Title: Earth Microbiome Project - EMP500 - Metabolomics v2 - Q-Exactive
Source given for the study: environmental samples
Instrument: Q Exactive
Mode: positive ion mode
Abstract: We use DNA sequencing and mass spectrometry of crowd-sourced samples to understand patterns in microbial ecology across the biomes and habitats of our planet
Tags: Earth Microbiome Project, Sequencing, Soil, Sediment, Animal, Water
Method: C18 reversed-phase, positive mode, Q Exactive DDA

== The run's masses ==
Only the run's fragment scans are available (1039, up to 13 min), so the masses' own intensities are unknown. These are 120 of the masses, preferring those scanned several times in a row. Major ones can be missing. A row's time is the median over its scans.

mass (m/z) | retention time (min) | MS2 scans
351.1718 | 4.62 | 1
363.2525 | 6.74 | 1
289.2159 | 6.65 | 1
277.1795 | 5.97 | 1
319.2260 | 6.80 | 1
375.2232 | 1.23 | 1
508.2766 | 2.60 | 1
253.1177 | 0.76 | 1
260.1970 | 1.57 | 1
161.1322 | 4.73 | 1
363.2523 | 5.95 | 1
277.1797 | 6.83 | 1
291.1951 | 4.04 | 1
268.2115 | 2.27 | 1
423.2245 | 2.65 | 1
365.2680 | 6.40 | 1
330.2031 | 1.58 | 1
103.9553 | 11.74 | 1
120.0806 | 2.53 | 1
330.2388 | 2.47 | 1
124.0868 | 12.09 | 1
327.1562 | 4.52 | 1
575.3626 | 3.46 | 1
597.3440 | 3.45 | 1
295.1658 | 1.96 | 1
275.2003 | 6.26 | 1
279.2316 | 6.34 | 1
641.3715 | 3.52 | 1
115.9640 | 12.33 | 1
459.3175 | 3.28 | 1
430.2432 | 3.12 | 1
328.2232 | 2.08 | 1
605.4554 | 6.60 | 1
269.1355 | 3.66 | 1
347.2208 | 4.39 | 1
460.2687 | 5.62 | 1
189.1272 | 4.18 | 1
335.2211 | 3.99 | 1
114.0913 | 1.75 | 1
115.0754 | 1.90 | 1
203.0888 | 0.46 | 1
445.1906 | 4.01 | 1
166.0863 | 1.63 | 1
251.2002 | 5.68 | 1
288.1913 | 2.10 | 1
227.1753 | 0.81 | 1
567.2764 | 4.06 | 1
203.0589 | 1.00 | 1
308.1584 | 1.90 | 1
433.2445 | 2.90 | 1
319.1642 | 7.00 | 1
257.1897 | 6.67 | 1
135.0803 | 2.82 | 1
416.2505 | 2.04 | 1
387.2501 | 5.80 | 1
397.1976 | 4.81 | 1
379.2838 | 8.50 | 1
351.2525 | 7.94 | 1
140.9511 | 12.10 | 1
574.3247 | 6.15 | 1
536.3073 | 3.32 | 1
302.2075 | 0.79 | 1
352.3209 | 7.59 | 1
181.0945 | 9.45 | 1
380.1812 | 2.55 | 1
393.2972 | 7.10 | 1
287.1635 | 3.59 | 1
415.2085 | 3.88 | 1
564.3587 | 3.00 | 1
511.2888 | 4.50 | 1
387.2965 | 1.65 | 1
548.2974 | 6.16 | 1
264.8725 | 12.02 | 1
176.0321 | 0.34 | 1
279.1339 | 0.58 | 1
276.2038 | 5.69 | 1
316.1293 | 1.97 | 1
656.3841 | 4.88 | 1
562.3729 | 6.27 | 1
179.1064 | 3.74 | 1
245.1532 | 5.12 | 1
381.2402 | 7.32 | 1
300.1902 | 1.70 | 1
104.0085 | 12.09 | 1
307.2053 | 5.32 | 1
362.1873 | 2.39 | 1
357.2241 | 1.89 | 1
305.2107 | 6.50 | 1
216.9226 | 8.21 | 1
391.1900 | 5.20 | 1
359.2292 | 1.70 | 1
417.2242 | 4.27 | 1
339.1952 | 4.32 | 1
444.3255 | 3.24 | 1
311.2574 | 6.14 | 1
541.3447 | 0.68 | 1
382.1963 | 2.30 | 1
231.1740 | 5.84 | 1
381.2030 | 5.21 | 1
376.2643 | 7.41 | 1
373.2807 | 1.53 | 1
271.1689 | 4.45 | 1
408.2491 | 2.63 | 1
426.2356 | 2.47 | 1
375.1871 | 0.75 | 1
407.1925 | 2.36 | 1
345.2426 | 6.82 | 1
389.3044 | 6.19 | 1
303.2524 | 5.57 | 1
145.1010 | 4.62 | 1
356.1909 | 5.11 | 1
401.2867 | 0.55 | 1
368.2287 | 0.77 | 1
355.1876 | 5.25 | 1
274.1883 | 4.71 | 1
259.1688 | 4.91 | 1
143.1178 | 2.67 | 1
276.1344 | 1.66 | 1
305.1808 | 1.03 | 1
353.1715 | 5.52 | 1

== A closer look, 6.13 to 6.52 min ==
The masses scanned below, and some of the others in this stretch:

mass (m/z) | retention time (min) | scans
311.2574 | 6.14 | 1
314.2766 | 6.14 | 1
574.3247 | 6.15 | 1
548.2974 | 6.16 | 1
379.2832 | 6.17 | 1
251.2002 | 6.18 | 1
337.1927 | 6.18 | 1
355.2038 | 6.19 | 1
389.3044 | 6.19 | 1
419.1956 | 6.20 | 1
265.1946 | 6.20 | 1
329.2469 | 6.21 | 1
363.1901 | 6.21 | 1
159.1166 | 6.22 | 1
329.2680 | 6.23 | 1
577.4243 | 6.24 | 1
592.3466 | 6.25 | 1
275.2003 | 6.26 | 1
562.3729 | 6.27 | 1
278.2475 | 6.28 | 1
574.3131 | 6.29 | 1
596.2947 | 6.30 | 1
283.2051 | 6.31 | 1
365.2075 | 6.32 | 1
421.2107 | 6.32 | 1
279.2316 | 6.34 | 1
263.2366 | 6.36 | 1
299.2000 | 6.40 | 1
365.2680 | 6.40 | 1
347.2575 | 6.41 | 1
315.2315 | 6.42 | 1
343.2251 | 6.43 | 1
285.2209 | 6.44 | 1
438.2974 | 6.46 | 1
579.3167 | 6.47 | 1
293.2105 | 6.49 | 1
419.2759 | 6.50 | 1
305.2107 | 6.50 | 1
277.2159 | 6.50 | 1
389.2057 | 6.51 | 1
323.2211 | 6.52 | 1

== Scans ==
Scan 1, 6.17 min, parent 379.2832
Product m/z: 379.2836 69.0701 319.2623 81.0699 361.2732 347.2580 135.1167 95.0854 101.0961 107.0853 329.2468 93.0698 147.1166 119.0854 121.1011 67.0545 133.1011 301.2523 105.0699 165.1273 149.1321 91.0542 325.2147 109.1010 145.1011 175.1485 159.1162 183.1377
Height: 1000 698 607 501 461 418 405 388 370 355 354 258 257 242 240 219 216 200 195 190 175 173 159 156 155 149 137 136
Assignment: Assigned product ions: 319.2623 C21H35O2+, 69.0701 C5H9+. Composition C23H39O4+; not identified further.

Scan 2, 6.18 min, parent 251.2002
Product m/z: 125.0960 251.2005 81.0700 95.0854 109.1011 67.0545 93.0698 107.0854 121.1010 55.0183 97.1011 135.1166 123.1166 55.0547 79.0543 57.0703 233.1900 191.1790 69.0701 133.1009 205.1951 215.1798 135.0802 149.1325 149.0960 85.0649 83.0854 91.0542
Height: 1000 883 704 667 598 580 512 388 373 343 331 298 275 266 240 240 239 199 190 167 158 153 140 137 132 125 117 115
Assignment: Assigned ions: 125.0960 C8H13O+, 81.0700 C6H9+. Composition C16H27O2+; not identified further.

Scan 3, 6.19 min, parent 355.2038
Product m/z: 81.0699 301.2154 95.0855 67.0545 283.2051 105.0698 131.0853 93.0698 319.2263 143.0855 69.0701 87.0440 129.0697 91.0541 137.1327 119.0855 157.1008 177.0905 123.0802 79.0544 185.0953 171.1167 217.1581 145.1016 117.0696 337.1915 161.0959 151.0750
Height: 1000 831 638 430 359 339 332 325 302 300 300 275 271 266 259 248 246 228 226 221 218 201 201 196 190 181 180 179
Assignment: Precursor loses HCl to 319.2263. Small ions: 131.0853 C10H11+, 105.0698 C8H9+, 95.0855 C7H11+, 81.0699 C6H9+, 67.0545 C5H7+. No confident formula. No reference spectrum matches.

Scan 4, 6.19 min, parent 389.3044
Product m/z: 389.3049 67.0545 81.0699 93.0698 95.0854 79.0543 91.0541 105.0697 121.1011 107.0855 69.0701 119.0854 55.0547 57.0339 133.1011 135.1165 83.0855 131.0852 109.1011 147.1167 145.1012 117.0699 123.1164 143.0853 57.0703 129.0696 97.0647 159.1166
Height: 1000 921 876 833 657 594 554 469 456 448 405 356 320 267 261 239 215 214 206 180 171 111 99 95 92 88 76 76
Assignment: Assigned product ions: 95.0854 C7H11+, 93.0698 C7H9+, 81.0699 C6H9+, 67.0545 C5H7+. Composition C25H41O3+; not identified further.

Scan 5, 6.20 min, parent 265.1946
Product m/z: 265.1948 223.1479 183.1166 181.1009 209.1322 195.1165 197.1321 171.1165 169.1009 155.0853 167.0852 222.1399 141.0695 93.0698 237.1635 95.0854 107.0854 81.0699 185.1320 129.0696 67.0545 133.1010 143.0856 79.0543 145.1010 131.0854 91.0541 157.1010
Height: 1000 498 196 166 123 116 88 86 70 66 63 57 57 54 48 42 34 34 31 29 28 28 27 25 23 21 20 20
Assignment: Peaks explained: 223.1479 C17H19+, 209.1322 C16H17+, 197.1321 C15H17+, 195.1165 C15H15+, 183.1166 C14H15+, 181.1009 C14H13+. Composition C20H25+; not identified further.

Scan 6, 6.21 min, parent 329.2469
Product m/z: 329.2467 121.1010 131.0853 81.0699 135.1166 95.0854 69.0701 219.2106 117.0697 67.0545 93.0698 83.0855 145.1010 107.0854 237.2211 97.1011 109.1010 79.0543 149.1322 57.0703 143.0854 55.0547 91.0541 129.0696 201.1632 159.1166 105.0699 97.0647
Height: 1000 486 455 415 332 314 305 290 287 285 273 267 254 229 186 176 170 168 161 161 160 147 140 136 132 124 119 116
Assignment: Fragments: 131.0853 C10H11+, 121.1010 C9H13+. Composition C22H33O2+; not identified further.

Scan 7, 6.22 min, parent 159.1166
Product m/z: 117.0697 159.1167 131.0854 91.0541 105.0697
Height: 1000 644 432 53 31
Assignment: Fragments: 131.0854 C10H11+, 117.0697 C9H9+, 91.0541 C7H7+. Composition C12H15+; not identified further.

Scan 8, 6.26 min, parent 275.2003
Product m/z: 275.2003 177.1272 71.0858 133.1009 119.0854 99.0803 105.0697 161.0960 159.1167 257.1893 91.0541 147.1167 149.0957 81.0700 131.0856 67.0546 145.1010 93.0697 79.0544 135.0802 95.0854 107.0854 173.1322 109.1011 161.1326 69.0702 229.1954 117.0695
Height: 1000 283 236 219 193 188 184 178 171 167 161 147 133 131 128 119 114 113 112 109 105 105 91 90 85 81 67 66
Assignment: Assigned ions: 177.1272 C12H17O+, 133.1009 C10H13+, 71.0858 C5H11+. Composition C18H27O2+; not identified further.

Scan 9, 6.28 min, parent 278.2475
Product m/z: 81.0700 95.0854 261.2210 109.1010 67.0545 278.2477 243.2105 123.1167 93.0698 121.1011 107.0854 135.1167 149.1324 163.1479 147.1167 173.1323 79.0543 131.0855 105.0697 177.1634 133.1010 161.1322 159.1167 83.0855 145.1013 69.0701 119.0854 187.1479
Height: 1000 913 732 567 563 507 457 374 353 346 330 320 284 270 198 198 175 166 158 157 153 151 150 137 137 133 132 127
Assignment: Assigned product ions: 261.2210 C18H29O+, 243.2105 C18H27+, 109.1010 C8H13+, 95.0854 C7H11+, 81.0700 C6H9+, 67.0545 C5H7+. Composition C18H32NO+; not identified further. Class: Fatty Acyls.

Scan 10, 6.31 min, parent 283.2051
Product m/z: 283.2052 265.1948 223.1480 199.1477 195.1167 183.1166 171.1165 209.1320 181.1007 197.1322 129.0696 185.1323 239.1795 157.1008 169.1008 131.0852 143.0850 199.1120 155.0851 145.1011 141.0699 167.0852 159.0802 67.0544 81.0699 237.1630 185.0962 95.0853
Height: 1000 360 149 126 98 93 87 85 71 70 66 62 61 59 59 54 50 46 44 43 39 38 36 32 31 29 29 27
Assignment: Assigned ions: 265.1948 C20H25+, 223.1480 C17H19+, 199.1477 C15H19+. Composition C20H27O+; not identified further.

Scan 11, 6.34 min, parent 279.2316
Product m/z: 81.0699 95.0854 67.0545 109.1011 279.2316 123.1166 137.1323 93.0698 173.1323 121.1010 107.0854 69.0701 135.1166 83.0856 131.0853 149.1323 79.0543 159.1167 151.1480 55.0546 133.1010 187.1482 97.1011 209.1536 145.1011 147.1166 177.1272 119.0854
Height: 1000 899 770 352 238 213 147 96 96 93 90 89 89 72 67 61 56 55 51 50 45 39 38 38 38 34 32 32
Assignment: Assigned ions: 95.0854 C7H11+, 81.0699 C6H9+, 67.0545 C5H7+. Composition C18H31O2+; not identified further.

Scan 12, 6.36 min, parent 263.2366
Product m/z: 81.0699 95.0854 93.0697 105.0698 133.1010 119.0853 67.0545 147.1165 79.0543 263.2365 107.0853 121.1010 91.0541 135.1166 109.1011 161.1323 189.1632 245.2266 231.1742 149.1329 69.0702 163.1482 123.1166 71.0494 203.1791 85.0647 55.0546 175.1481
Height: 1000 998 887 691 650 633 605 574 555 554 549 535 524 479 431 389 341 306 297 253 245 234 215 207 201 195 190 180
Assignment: Precursor loses H2O to 245.2266. Fragments: 95.0854 C7H11+, 93.0697 C7H9+, 81.0699 C6H9+. Composition C18H31O+; not identified further.

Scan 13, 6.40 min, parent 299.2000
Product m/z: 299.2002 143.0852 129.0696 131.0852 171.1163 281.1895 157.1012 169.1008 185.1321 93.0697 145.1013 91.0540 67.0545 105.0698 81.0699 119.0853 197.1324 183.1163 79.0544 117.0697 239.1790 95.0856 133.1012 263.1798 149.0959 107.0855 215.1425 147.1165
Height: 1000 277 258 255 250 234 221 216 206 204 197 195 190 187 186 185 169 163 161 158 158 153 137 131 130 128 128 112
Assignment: Peaks explained: 143.0852 C11H11+, 131.0852 C10H11+, 129.0696 C10H9+. Composition C20H27O2+; not identified further.

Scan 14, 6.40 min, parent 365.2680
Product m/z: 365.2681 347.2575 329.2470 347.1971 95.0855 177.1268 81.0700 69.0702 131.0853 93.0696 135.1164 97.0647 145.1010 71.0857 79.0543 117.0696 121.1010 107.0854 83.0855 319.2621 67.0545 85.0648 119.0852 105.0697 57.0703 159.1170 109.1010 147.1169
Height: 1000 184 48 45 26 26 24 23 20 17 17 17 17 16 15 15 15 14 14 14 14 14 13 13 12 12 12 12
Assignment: Peaks explained: 347.2575 C22H35O3+, 329.2470 C22H33O2+, 95.0855 C7H11+. Composition C22H37O4+; not identified further.
Chance of each structure for C22H36O4 [M+H]+:
- Ciprostene (calcium salt), CCCCCC(O)C=CC1C(O)CC2(C)CC(=CCCCC(=O)O)CC12: 0.18
- 9-(5,6-diformyl-4-pentylcyclohex-2-en-1-yl)nonanoic acid, CCCCCC1C=CC(CCCCCCCCC(=O)O)C(C=O)C1C=O: 0.03
- not listed: 0.79

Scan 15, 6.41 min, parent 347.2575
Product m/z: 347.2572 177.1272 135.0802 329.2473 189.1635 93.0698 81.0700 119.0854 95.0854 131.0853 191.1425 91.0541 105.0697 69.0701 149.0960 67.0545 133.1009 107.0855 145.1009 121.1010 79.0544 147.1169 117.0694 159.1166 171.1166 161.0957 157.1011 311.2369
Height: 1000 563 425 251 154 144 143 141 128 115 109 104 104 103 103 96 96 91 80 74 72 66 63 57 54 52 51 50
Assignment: Fragment formulas: 329.2473 C22H33O2+, 189.1635 C14H21+, 177.1272 C12H17O+, 135.0802 C9H11O+, 93.0698 C7H9+, 81.0700 C6H9+. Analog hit: FA 18:2;O3 | [M+H-2H2O]+ | delta +54.0470 | +C4H6. That gives C22H35O3+. The scaffold is a hypothesis.

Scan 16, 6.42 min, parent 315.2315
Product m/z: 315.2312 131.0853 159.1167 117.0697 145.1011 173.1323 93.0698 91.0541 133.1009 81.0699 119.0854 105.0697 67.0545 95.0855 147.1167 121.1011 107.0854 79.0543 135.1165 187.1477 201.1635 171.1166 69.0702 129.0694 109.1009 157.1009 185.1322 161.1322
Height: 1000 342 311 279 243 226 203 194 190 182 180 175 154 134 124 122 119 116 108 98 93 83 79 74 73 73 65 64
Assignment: Fragments: 159.1167 C12H15+, 131.0853 C10H11+, 117.0697 C9H9+. Tentatively the lipid FA 20:5;O methyl ester (C21H32O3, [M+H-H2O]+).

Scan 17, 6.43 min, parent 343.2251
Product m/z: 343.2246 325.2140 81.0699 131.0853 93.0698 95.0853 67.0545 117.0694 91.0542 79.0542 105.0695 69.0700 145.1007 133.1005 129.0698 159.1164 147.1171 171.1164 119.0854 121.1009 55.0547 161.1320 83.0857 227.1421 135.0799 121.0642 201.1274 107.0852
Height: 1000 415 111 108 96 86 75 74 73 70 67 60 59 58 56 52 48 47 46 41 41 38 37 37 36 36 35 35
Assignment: Precursor loses H2O to 325.2140. Tentative composition C22H31O3+. A better scan would help confirm this.

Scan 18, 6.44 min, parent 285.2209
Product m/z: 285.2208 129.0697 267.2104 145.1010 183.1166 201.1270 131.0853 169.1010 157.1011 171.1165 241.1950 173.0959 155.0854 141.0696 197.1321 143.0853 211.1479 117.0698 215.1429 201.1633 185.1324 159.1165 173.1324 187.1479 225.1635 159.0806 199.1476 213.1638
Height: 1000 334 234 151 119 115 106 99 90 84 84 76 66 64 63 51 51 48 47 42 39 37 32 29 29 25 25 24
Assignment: Fragments: 267.2104 C20H27+, 201.1270 C14H17O+, 183.1166 C14H15+, 145.1010 C11H13+, 131.0853 C10H11+, 129.0697 C10H9+. Composition C20H29O+; not identified further.

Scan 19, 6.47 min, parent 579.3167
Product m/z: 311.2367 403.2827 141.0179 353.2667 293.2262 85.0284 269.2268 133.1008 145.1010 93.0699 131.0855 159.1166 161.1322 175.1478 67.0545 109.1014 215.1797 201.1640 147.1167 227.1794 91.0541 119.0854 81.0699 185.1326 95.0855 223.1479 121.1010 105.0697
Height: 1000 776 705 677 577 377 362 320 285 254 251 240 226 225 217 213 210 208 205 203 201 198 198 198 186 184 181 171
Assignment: Fragments: 403.2827 C25H39O4+, 311.2367 C22H31O+, 293.2262 C22H29+, 269.2268 C20H29+, 141.0179 C6H5O4+, 85.0284 C4H5O2+. Tentative composition C31H47O10+.

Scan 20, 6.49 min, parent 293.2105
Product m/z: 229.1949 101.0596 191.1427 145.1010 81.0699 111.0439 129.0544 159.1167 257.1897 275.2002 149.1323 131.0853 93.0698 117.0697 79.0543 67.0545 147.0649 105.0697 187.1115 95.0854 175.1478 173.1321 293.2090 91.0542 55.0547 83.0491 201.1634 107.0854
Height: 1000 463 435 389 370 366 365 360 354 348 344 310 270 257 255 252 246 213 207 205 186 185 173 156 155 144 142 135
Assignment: Precursor loses H2O to 275.2002, 2 H2O to 257.1897, CH2O2 + H2O to 229.1949. Peaks explained: 229.1949 C17H25+, 191.1427 C13H19O+, 145.1010 C11H13+, 111.0439 C6H7O2+, 101.0596 C5H9O2+, 81.0699 C6H9+. Tentatively the lipid FA 18:4;O (C18H28O3, [M+H]+).

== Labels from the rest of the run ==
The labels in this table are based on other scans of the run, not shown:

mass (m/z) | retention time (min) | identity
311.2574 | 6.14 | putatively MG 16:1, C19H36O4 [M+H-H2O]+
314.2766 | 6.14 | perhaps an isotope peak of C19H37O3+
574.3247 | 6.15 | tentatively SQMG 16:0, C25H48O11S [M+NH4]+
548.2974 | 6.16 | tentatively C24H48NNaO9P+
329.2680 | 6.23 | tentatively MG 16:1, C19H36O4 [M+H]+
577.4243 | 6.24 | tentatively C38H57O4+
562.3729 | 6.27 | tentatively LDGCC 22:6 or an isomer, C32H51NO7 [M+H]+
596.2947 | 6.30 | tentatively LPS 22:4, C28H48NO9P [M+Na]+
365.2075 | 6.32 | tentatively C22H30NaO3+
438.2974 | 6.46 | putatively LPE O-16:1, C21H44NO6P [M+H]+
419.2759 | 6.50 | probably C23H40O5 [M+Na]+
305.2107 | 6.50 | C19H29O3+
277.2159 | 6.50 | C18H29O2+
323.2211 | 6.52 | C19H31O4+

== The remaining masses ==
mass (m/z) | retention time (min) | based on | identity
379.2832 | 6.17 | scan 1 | C23H39O4+
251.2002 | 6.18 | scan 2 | C16H27O2+
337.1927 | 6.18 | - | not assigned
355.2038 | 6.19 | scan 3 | not assigned
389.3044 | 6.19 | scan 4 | C25H41O3+
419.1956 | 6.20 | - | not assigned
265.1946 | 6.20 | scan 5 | C20H25+
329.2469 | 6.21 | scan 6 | C22H33O2+
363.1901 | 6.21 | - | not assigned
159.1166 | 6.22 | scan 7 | C12H15+
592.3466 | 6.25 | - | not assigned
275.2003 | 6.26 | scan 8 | C18H27O2+
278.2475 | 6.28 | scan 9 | C18H32NO+
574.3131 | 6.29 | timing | probably [M+H]+ of the molecule that gives 596.2947 (tentatively LPS 22:4)
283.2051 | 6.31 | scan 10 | C20H27O+
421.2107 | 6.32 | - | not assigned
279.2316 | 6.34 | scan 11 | C18H31O2+
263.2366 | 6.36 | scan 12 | C18H31O+
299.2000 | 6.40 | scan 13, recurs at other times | C20H27O2+ (perhaps background, or a peak's tail)
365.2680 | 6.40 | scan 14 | C22H37O4+
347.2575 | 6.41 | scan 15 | C22H35O3+
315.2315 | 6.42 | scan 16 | tentatively FA 20:5;O methyl ester, C21H32O3 [M+H-H2O]+
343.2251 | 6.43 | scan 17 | tentatively C22H31O3+
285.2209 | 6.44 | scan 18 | C20H29O+
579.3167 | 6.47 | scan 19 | tentatively C31H47O10+
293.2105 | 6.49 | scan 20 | tentatively FA 18:4;O, C18H28O3 [M+H]+
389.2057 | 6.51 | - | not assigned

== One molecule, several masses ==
- At 6.30 min, 2 masses probably come from one molecule, tentatively LPS 22:4 (C28H48NO9P): 596.2947 [M+Na]+ and 574.3131 [M+H]+.